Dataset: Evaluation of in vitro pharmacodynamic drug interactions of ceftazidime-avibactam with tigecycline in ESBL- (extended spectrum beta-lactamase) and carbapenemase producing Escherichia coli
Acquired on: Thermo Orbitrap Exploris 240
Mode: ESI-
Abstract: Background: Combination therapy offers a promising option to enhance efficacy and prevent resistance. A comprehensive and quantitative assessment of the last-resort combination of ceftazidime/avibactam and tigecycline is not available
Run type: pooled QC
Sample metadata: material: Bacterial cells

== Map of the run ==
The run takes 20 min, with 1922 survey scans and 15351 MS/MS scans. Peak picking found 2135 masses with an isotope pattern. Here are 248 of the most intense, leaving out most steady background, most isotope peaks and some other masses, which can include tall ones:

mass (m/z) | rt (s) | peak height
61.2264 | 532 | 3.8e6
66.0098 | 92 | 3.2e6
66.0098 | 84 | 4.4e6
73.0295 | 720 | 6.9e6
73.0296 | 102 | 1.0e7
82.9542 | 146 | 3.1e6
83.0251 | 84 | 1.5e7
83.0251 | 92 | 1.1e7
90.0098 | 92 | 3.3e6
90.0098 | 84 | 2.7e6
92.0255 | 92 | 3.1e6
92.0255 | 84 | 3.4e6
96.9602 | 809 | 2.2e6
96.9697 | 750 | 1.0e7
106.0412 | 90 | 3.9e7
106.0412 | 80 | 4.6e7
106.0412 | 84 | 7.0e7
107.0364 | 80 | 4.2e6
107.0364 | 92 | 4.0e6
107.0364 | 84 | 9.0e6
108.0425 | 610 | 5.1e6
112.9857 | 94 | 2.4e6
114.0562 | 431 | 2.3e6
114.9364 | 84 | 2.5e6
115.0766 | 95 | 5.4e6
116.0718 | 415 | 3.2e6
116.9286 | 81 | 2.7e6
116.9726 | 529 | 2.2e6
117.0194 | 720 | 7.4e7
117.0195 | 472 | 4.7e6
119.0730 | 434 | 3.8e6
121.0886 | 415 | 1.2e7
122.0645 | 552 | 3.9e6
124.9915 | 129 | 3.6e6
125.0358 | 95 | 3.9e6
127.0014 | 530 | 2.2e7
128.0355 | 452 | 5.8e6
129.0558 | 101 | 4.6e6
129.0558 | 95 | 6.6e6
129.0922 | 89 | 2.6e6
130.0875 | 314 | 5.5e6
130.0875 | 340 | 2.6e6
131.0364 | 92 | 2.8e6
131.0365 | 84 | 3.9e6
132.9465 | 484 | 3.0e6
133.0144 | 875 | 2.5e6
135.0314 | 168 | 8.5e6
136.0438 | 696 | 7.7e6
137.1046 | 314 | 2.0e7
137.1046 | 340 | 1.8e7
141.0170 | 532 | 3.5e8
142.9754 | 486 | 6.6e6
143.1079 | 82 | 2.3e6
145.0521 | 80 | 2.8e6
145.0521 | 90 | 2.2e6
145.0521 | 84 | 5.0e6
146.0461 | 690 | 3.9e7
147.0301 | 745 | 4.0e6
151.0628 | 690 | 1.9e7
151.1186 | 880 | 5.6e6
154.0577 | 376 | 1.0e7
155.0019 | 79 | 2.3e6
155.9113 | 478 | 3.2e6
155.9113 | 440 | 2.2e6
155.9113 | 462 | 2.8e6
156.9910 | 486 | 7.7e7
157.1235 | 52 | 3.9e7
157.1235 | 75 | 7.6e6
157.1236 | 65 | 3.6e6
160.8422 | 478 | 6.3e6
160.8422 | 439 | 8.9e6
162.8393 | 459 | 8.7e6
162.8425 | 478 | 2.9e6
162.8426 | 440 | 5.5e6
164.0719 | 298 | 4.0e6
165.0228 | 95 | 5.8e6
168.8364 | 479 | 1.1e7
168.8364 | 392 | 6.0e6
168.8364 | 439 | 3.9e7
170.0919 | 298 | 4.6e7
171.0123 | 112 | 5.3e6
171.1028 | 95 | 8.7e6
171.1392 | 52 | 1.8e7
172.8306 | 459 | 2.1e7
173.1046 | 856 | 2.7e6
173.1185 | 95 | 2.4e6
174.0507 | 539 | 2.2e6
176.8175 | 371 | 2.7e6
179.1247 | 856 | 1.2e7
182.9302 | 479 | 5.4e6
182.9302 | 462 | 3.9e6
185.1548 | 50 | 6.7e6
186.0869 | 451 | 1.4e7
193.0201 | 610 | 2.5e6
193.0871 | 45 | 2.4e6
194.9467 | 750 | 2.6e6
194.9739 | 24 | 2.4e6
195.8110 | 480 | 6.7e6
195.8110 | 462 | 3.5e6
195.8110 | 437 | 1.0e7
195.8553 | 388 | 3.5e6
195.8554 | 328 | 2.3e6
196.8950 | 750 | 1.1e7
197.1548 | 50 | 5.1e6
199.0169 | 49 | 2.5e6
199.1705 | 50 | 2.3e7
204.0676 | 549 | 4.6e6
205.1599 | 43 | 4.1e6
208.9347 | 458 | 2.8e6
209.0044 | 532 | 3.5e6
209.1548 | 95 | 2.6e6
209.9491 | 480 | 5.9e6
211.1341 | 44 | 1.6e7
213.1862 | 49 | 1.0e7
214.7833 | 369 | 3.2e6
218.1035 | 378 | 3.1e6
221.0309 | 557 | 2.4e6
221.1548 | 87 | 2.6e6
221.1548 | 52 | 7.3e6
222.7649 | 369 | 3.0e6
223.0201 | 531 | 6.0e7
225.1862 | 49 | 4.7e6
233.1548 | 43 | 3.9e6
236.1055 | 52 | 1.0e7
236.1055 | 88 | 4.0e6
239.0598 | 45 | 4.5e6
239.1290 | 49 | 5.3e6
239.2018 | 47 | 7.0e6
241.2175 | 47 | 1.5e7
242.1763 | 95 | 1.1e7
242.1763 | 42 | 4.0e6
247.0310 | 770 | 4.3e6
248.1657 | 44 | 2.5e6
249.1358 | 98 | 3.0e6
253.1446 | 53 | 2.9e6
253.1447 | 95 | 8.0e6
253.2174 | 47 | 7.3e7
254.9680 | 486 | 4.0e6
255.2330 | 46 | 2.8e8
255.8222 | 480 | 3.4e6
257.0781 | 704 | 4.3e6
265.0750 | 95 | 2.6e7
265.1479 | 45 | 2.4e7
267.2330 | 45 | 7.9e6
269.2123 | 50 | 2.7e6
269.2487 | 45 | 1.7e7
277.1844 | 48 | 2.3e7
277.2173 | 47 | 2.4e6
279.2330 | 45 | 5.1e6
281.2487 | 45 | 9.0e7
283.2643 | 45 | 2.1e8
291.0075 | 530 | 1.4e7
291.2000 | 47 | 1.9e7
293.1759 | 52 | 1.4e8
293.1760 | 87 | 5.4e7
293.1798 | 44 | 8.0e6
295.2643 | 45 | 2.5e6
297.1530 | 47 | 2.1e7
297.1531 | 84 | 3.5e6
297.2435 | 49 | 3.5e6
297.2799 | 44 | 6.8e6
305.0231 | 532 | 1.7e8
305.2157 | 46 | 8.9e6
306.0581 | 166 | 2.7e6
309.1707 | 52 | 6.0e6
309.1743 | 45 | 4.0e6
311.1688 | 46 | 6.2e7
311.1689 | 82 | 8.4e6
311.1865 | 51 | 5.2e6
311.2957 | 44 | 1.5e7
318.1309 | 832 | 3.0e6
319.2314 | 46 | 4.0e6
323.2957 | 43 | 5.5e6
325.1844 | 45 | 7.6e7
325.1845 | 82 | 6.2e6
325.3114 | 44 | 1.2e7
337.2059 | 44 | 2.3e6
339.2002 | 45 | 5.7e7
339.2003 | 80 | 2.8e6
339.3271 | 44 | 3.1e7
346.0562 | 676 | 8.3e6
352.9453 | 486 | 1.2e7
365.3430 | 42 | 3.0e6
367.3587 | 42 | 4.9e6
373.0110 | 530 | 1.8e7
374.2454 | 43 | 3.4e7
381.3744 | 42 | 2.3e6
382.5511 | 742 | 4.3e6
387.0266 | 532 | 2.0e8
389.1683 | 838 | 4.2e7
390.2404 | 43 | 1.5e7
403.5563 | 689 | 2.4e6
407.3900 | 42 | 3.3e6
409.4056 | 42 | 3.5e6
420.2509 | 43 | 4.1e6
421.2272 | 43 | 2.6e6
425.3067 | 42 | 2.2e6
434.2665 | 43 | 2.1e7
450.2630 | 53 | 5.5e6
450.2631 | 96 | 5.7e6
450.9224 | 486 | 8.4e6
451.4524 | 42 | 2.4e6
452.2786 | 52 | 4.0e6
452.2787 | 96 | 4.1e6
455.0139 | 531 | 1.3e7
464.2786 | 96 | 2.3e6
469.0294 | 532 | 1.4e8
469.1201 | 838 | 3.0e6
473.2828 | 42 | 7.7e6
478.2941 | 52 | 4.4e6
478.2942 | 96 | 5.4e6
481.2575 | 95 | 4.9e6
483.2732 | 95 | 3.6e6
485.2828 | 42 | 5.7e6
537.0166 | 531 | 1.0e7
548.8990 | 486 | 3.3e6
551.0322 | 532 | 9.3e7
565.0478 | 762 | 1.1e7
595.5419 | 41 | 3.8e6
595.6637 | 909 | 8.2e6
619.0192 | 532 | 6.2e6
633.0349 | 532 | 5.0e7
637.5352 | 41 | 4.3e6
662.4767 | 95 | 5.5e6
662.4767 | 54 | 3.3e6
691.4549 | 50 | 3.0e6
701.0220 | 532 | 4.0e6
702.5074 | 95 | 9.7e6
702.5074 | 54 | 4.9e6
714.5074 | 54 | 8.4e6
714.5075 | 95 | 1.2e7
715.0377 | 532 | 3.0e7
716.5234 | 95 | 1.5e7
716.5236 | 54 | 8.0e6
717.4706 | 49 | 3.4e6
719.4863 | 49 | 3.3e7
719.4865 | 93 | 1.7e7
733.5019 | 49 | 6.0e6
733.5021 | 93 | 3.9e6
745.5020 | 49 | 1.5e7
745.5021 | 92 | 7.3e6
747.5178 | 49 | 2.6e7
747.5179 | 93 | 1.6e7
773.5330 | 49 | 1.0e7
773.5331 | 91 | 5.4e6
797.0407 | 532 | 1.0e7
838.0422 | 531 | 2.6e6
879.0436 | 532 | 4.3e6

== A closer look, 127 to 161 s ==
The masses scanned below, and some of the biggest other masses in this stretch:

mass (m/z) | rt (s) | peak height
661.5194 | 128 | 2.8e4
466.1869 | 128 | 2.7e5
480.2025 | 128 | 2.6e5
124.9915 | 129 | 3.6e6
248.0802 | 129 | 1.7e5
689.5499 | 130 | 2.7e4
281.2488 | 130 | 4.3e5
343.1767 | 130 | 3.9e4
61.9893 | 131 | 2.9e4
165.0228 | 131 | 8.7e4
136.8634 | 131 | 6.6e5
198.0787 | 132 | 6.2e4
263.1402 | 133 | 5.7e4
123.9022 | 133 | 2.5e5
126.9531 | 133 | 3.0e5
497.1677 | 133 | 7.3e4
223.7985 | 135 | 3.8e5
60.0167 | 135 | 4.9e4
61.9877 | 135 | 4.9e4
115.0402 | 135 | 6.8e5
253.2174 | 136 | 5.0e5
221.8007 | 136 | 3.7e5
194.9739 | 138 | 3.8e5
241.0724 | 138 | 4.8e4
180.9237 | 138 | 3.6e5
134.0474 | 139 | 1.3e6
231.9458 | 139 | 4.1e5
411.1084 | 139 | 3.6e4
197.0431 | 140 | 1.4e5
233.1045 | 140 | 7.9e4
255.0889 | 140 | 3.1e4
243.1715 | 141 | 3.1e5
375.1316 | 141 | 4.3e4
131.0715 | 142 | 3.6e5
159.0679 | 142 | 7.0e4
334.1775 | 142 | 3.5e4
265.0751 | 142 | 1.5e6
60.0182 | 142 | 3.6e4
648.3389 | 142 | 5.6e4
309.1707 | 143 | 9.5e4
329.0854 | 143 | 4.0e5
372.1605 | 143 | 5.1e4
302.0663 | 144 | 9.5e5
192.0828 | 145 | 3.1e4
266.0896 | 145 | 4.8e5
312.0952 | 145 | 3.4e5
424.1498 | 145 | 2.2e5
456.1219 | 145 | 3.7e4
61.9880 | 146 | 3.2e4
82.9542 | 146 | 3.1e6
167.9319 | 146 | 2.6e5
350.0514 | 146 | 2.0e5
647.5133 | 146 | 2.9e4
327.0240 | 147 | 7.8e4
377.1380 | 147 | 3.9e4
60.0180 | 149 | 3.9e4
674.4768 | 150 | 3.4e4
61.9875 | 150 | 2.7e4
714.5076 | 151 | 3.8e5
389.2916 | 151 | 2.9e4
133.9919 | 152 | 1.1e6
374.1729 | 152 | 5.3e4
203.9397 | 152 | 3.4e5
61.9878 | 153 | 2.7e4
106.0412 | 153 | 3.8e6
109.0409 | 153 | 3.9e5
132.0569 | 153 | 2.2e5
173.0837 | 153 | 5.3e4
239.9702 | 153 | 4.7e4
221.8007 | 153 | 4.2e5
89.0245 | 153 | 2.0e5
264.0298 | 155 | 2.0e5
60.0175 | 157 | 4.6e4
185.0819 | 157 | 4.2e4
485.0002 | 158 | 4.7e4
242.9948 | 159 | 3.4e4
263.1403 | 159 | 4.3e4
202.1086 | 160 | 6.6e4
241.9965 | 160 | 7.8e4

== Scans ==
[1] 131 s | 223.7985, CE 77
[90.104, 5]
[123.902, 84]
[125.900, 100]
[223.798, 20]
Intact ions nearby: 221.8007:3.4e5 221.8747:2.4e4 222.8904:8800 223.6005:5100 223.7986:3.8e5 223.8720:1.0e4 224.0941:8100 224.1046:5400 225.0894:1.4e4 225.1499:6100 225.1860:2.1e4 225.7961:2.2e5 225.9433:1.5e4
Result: Reads as inorganic or metal-containing ion. A better scan would help confirm this.

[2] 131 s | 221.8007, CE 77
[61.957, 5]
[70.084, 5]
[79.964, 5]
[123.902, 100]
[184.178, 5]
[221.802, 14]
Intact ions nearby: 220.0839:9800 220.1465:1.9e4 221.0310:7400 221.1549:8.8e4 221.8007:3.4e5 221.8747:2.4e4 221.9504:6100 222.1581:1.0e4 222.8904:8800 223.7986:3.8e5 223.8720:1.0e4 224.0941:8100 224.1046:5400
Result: Reads as inorganic or metal-containing ion.

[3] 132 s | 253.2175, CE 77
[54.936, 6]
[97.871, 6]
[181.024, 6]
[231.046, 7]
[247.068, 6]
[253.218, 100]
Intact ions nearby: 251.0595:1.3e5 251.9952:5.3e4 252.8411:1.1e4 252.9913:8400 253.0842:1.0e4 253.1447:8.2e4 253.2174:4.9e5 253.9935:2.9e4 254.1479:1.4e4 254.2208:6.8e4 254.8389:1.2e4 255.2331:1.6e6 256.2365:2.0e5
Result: Composition C16H29O2-; not identified further. May be an in-source fragment.

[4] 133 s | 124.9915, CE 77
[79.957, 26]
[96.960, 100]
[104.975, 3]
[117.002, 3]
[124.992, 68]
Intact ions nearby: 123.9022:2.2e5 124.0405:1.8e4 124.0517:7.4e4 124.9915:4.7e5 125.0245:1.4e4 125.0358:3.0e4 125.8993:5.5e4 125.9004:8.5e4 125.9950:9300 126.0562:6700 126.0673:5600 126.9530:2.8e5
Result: Tentatively Isethionic acid, O=S(=O)(O)CCO (C2H6O4S, [M-H]-). Likely class: Organic sulfuric acids and derivatives.
Assigned peaks:
  124.992 C2H5O4S- precursor
  96.960 HO4S-
Structure candidates for C2H6O4S [M-H]-, most likely first:
  59% Isethionic acid, O=S(=O)(O)CCO
  27% Ethyl sulfate, CCOS(=O)(=O)O
  14% other

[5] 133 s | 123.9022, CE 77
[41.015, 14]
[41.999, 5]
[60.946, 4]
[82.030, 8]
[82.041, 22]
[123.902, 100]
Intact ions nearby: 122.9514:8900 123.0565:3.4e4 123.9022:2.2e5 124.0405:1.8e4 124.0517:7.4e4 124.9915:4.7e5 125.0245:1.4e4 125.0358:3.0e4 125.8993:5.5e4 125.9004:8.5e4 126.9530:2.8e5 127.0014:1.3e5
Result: No confident match or formula.

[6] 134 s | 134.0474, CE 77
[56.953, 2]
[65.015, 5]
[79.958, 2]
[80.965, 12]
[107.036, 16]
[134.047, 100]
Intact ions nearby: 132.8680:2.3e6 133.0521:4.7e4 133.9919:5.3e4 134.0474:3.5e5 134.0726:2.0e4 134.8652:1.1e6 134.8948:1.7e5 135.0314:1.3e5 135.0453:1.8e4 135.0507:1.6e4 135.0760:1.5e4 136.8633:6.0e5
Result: Likely Adenine, Nc1nc[nH]c2ncnc1-2 (C5H5N5, [M-H]-).
Assigned peaks:
  134.047 C5H4N5- precursor
  107.036 C4H3N4-
  65.015 C3HN2-
Structure candidates for C5H5N5 [M-H]-, most likely first:
  72% Adenine, Nc1nc[nH]c2ncnc1-2
  4% 1H-Pyrazolo[3,4-d]pyrimidin-4-amine, Nc1ncnc2[nH]ncc12
  24% other

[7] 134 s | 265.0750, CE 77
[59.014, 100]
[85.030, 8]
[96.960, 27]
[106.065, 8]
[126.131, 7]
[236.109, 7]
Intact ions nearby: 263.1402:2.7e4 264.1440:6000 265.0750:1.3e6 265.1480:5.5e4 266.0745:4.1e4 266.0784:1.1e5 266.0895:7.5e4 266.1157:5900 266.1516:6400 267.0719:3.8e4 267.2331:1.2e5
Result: Best ion formula, uncertain: C10H17O6S-. A better scan would help confirm this.
Assigned peaks:
  96.960 HO4S-
  85.030 C4H5O2-
  59.014 C2H3O2-

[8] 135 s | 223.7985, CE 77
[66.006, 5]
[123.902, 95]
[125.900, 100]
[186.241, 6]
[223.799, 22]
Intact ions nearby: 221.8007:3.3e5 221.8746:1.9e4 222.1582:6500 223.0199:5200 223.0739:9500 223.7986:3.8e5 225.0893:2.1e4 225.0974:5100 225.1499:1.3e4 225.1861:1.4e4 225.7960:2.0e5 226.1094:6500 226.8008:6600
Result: Reads as inorganic or metal-containing ion.

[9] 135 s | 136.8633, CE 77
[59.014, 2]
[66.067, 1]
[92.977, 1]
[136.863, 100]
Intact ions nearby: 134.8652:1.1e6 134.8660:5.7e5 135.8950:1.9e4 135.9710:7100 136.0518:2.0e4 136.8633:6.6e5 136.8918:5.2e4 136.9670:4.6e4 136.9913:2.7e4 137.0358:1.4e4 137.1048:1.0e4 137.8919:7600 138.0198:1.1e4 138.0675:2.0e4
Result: Reads as inorganic or metal-containing ion. A better scan would help confirm this.

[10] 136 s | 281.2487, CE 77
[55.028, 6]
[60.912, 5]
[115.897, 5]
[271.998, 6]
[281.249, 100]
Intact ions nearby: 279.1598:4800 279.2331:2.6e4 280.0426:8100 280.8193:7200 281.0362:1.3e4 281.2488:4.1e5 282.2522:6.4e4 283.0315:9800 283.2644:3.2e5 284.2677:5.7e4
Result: Composition C18H33O2-; not identified further. May be an in-source fragment.

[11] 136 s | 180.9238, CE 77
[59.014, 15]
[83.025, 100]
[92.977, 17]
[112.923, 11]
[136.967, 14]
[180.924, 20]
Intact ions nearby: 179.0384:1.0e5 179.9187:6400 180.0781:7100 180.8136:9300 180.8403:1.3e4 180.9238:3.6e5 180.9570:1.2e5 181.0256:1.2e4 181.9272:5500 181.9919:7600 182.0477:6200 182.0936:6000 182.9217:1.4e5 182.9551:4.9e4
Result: No confident match or formula.

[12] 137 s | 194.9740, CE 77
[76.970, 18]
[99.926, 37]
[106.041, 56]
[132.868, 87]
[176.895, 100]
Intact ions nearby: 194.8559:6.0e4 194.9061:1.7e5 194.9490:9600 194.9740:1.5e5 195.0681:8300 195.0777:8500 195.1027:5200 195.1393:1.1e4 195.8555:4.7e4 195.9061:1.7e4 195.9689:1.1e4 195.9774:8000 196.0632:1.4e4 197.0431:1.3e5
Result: Reads as inorganic or metal-containing ion. The spectrum may be mixed.

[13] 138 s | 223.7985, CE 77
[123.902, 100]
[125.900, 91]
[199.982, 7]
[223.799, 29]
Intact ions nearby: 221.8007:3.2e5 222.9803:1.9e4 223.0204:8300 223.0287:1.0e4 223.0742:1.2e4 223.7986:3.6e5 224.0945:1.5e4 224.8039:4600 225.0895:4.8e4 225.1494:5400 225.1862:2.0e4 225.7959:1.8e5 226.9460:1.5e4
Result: Reads as inorganic or metal-containing ion. A better scan would help confirm this.

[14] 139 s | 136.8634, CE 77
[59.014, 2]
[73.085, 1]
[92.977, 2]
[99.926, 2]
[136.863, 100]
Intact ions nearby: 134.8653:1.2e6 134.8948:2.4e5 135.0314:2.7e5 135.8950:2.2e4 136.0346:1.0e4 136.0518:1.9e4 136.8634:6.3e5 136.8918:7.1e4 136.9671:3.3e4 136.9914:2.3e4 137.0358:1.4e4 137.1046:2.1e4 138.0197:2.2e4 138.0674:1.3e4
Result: Reads as inorganic or metal-containing ion. A better scan would help confirm this.

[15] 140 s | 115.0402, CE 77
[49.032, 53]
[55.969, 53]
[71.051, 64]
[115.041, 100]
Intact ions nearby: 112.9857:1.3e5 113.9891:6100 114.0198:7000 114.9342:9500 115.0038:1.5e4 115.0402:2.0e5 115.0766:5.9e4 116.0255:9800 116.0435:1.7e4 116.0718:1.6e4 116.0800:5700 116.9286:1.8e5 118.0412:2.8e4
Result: Ion C5H7O3-, likely [M-H]- of C5H8O3; structure open.

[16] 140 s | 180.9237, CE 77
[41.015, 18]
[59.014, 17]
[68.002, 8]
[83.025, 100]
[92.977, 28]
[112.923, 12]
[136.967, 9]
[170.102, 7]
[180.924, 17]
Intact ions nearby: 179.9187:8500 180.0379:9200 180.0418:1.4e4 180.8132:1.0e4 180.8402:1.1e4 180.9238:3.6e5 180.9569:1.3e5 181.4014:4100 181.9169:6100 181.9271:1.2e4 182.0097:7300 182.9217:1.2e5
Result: No annotation.

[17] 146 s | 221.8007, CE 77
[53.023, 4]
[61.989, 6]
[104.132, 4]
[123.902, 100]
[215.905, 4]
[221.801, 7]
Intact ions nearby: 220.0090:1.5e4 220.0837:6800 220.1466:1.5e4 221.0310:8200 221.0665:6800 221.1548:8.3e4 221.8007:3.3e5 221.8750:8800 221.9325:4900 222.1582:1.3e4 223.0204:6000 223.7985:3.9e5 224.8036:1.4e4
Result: Reads as inorganic or metal-containing ion.

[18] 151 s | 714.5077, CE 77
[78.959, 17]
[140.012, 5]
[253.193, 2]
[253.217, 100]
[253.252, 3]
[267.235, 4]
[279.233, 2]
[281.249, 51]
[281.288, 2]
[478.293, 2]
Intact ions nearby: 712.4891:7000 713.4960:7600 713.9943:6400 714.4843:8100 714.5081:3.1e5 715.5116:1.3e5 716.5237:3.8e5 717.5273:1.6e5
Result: Fragments are those of a phosphatidylethanolamine. Mass fits PE 16:1_18:1, C39H74NO8P, as [M-H]-.
Assigned peaks:
  281.249 C18H33O2-
  253.217 C16H29O2-
  140.012 C2H7NO4P-
  78.959 O3P-

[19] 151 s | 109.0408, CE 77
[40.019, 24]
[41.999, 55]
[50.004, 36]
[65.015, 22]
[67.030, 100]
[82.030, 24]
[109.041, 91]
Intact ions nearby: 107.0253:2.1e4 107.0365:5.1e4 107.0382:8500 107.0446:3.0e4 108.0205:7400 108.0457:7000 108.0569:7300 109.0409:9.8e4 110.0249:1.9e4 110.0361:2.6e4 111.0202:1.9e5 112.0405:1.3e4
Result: Ion C5H5N2O-, likely [M-H]- of C5H6N2O; structure open.
Assigned peaks:
  109.041 C5H5N2O- precursor
  82.030 C4H4NO-
  67.030 C3H3N2-
  65.015 C3HN2-
  50.004 C3N-
  41.999 CNO-
  40.019 C2H2N-
Structure candidates for C5H6N2O [M-H]-, most likely first:
  30% N-[(Z)-2-cyanoethenyl]acetamide, CC(=O)NC=CC#N
  8% N-(1-cyanoethenyl)acetamide, C=C(C#N)NC(C)=O
  62% other

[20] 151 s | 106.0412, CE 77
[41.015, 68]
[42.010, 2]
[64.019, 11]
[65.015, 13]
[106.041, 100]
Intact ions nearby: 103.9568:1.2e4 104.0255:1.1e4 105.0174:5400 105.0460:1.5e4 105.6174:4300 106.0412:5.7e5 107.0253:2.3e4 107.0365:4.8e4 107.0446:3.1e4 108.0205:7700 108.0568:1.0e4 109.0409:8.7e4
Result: Ion C5H4N3-, likely [M-H]- of C5H5N3; structure open.
Assigned peaks:
  106.041 C5H4N3- precursor
  65.015 C3HN2-
  64.019 C4H2N-
Structure candidates for C5H5N3 [M-H]-, most likely first:
  11% 5-ethynyl-1H-imidazol-2-amine, C#Cc1cnc(N)[nH]1
  4% CC(CC#N)=NC#N (in silico)
  85% other

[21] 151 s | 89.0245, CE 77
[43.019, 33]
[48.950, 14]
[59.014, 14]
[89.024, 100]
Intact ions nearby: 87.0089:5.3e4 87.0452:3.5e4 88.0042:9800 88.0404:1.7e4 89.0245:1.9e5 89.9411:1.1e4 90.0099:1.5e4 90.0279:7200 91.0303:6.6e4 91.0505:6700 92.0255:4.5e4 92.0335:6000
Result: Composition C3H5O3-; not identified further.
Assigned peaks:
  89.024 C3H5O3- precursor
  59.014 C2H3O2-
  43.019 C2H3O-

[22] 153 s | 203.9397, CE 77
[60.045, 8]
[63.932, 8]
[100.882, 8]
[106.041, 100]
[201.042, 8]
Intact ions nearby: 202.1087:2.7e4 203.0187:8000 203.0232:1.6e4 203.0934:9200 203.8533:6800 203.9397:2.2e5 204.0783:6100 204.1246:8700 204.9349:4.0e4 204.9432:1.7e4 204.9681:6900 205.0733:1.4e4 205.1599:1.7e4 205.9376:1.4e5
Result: No confident match or formula.

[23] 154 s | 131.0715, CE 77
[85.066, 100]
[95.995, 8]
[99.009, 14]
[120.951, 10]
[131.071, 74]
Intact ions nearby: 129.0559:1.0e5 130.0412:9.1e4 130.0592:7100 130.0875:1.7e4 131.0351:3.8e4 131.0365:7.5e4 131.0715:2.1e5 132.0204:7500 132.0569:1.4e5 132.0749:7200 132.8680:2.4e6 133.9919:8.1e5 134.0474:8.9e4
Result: Composition C6H11O3-; not identified further.
Assigned peaks:
  131.071 C6H11O3- precursor
  85.066 C5H9O-

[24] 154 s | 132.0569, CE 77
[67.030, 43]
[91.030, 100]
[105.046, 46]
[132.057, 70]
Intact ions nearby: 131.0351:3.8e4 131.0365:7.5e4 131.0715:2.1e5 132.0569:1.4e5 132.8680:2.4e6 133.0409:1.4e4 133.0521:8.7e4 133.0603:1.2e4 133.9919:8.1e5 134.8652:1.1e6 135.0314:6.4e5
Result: Ion C7H6N3-, likely [M-H]- of C7H7N3; structure open.
Assigned peaks:
  132.057 C7H6N3- precursor
  105.046 C6H5N2-
  91.030 C5H3N2-
  67.030 C3H3N2-
Structure candidates for C7H7N3 [M-H]-, most likely first:
  5% 4-(1H-imidazol-5-yl)but-3-enenitrile, N#CCC=Cc1cnc[nH]1
  5% 3-(cyanomethyl)pentanedinitrile, N#CCC(CC#N)CC#N
  4% 1-(1H-pyrrol-2-yl)imidazole, c1c[nH]c(-n2ccnc2)c1
  86% other

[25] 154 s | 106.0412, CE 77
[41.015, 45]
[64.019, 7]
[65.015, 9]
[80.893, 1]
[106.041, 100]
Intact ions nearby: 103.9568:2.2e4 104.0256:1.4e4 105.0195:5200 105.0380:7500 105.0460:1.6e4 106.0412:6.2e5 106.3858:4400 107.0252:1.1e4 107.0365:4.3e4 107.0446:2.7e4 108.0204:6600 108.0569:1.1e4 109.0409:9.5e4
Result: Ion C5H4N3-, likely [M-H]- of C5H5N3; structure open.
Assigned peaks:
  106.041 C5H4N3- precursor
  65.015 C3HN2-
  64.019 C4H2N-
Structure candidates for C5H5N3 [M-H]-, most likely first:
  11% 5-ethynyl-1H-imidazol-2-amine, C#Cc1cnc(N)[nH]1
  4% CC(CC#N)=NC#N (in silico)
  85% other

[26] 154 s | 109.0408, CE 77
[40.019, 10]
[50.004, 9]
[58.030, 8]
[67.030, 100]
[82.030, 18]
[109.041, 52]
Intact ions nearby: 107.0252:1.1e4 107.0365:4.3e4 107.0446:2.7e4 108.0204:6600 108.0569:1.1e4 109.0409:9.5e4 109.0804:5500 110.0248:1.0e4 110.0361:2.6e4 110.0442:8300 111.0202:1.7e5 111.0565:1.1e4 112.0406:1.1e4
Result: Ion C5H5N2O-, likely [M-H]- of C5H6N2O; structure open.
Assigned peaks:
  109.041 C5H5N2O- precursor
  82.030 C4H4NO-
  67.030 C3H3N2-
  50.004 C3N-
  40.019 C2H2N-
Structure candidates for C5H6N2O [M-H]-, most likely first:
  36% N-[(Z)-2-cyanoethenyl]acetamide, CC(=O)NC=CC#N
  12% N-(1-cyanoethenyl)acetamide, C=C(C#N)NC(C)=O
  4% 1-Acetylimidazole, CC(=O)n1ccnc1
  48% other

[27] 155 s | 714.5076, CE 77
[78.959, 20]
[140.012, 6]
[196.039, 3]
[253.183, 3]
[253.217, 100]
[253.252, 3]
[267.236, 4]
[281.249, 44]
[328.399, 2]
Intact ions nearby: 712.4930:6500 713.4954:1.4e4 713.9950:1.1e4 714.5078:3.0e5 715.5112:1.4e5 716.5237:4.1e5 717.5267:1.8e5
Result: Level 3: PE 16:1_18:1 | C39H74NO8P | [M-H]-. Double-bond positions are not determined.
Assigned peaks:
  281.249 C18H33O2-
  253.217 C16H29O2-
  140.012 C2H7NO4P-
  78.959 O3P-

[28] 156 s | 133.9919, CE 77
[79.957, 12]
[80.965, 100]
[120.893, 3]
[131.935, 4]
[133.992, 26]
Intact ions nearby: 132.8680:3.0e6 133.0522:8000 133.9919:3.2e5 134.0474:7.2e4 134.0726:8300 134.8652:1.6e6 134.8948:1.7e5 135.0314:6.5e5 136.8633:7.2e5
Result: Ion C3H4NO3S-, likely [M-H]- of C3H5NO3S; structure open.
Assigned peaks:
  133.992 C3H4NO3S- precursor
  80.965 HO3S-
Structure candidates for C3H5NO3S [M-H]-, most likely first:
  48% 2-cyanoethanesulfonic acid, N#CCCS(=O)(=O)O
  4% 1-cyanoethyl hydrogen sulfite, CC(C#N)OS(=O)O
  48% other

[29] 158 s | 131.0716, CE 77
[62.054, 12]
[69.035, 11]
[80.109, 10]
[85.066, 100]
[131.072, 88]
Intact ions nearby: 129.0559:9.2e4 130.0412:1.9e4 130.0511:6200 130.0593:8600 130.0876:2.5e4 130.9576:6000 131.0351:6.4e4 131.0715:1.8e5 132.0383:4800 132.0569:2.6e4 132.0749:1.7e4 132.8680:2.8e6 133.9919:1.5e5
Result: Composition C6H11O3-; not identified further.
Assigned peaks:
  131.072 C6H11O3- precursor
  85.066 C5H9O-
  69.035 C4H5O-

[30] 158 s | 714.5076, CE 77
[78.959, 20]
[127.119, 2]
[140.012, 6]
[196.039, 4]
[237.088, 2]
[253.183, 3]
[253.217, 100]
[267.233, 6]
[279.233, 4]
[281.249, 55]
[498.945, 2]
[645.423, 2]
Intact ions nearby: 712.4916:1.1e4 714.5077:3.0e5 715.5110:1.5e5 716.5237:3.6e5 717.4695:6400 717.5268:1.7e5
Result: Fragments are those of a phosphatidylethanolamine. Mass fits PE 16:1_18:1, C39H74NO8P, as [M-H]-.
Assigned peaks:
  281.249 C18H33O2-
  267.233 C17H31O2-
  253.217 C16H29O2-
  196.039 C5H11NO5P-
  140.012 C2H7NO4P-
  78.959 O3P-

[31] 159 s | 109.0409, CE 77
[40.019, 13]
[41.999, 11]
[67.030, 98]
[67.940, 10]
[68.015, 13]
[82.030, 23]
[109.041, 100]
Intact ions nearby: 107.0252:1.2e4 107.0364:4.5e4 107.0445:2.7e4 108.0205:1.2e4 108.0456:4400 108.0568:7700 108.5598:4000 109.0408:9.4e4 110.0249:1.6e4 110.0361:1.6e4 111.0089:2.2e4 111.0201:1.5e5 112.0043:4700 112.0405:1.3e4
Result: Ion C5H5N2O-, likely [M-H]- of C5H6N2O; structure open.
Assigned peaks:
  109.041 C5H5N2O- precursor
  82.030 C4H4NO-
  68.015 C3H2NO-
  67.030 C3H3N2-
  41.999 CNO-
  40.019 C2H2N-
Structure candidates for C5H6N2O [M-H]-, most likely first:
  9% N-(1-cyanoethenyl)acetamide, C=C(C#N)NC(C)=O
  9% 1-(1H-pyrazol-4-yl)ethanone, CC(=O)c1cn[nH]c1
  82% other

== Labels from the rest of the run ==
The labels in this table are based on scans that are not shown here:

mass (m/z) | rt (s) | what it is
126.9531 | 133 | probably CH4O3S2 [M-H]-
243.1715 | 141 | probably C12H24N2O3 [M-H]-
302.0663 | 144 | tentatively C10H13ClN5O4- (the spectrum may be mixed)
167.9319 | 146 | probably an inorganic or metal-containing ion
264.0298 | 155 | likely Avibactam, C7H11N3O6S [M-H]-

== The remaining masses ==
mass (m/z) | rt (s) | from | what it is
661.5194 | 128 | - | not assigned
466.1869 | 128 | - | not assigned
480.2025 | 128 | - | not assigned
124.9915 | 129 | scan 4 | tentatively Isethionic acid, C2H6O4S [M-H]-
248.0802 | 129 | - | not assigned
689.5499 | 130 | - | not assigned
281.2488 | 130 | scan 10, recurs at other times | probably C18H33O2- (perhaps background, or a peak's tail)
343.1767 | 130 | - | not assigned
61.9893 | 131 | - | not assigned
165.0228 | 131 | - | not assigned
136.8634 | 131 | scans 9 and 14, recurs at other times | probably an inorganic or metal-containing ion (perhaps background, or a peak's tail)
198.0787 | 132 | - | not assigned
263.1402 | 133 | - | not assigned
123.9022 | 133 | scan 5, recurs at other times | not assigned (perhaps background, or a peak's tail)
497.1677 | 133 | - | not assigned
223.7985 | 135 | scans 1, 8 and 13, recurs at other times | probably an inorganic or metal-containing ion (perhaps background, or a peak's tail)
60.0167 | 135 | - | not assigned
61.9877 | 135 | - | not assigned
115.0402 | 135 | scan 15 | probably C5H8O3 [M-H]-
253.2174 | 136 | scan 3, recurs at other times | probably C16H29O2- (perhaps background, or a peak's tail)
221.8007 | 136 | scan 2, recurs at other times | probably an inorganic or metal-containing ion (perhaps background, or a peak's tail)
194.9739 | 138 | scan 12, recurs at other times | probably an inorganic or metal-containing ion (perhaps background, or a peak's tail)
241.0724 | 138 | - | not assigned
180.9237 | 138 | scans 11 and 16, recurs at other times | not assigned (perhaps background, or a peak's tail)
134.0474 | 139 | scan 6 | likely Adenine, C5H5N5 [M-H]-
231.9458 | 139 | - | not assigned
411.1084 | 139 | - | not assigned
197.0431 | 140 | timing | probably [M+NO3]- of the molecule that gives 134.0474 (likely Adenine)
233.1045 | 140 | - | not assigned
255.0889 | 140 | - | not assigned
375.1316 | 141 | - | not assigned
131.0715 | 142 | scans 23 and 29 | C6H11O3-
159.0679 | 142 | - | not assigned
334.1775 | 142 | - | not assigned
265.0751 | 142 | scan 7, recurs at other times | tentatively C10H17O6S- (perhaps background, or a peak's tail)
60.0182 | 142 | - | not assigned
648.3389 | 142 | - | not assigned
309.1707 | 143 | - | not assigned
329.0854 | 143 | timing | probably [M+NO3]- of the molecule that gives 302.0663 (tentatively C10H13N5O4)
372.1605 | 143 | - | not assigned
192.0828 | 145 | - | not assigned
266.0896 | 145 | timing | probably [M-H]- of the molecule that gives 302.0663 (tentatively C10H13N5O4)
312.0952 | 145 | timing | probably [M+HCOO]- of the molecule that gives 302.0663 (tentatively C10H13N5O4)
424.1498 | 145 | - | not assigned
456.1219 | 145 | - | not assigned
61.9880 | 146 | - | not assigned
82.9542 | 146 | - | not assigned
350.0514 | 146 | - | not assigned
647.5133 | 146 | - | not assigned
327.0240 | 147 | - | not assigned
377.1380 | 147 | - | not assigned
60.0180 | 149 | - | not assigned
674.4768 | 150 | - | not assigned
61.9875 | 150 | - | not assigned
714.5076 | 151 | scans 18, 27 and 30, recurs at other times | PE 16:1_18:1, C39H74NO8P [M-H]- (perhaps background, or a peak's tail)
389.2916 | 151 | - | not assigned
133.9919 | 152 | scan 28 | probably C3H5NO3S [M-H]-
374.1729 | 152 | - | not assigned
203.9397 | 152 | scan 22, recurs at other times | not assigned (perhaps background, or a peak's tail)
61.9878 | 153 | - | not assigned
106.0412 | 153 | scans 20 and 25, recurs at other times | probably C5H5N3 [M-H]- (perhaps background, or a peak's tail)
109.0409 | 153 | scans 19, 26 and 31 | probably C5H6N2O [M-H]-
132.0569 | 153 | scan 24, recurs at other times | probably C7H7N3 [M-H]- (perhaps background, or a peak's tail)
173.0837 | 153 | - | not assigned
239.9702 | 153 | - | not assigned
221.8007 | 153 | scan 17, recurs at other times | probably an inorganic or metal-containing ion (perhaps background, or a peak's tail)
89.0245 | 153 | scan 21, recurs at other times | C3H5O3- (perhaps background, or a peak's tail)
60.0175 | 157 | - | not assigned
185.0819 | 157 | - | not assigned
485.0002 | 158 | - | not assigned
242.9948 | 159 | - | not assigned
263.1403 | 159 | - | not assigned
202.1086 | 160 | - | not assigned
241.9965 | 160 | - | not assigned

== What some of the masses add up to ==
- At 139 s, 2 masses probably come from one molecule, likely Adenine (C5H5N5): 134.0474 [M-H]- and 197.0431 [M+NO3]-.
- At 144 s, 4 masses probably come from one molecule, C10H13N5O4: 302.0663 [M+Cl]-, 266.0896 [M-H]-, 312.0952 [M+HCOO]- and 329.0854 [M+NO3]-.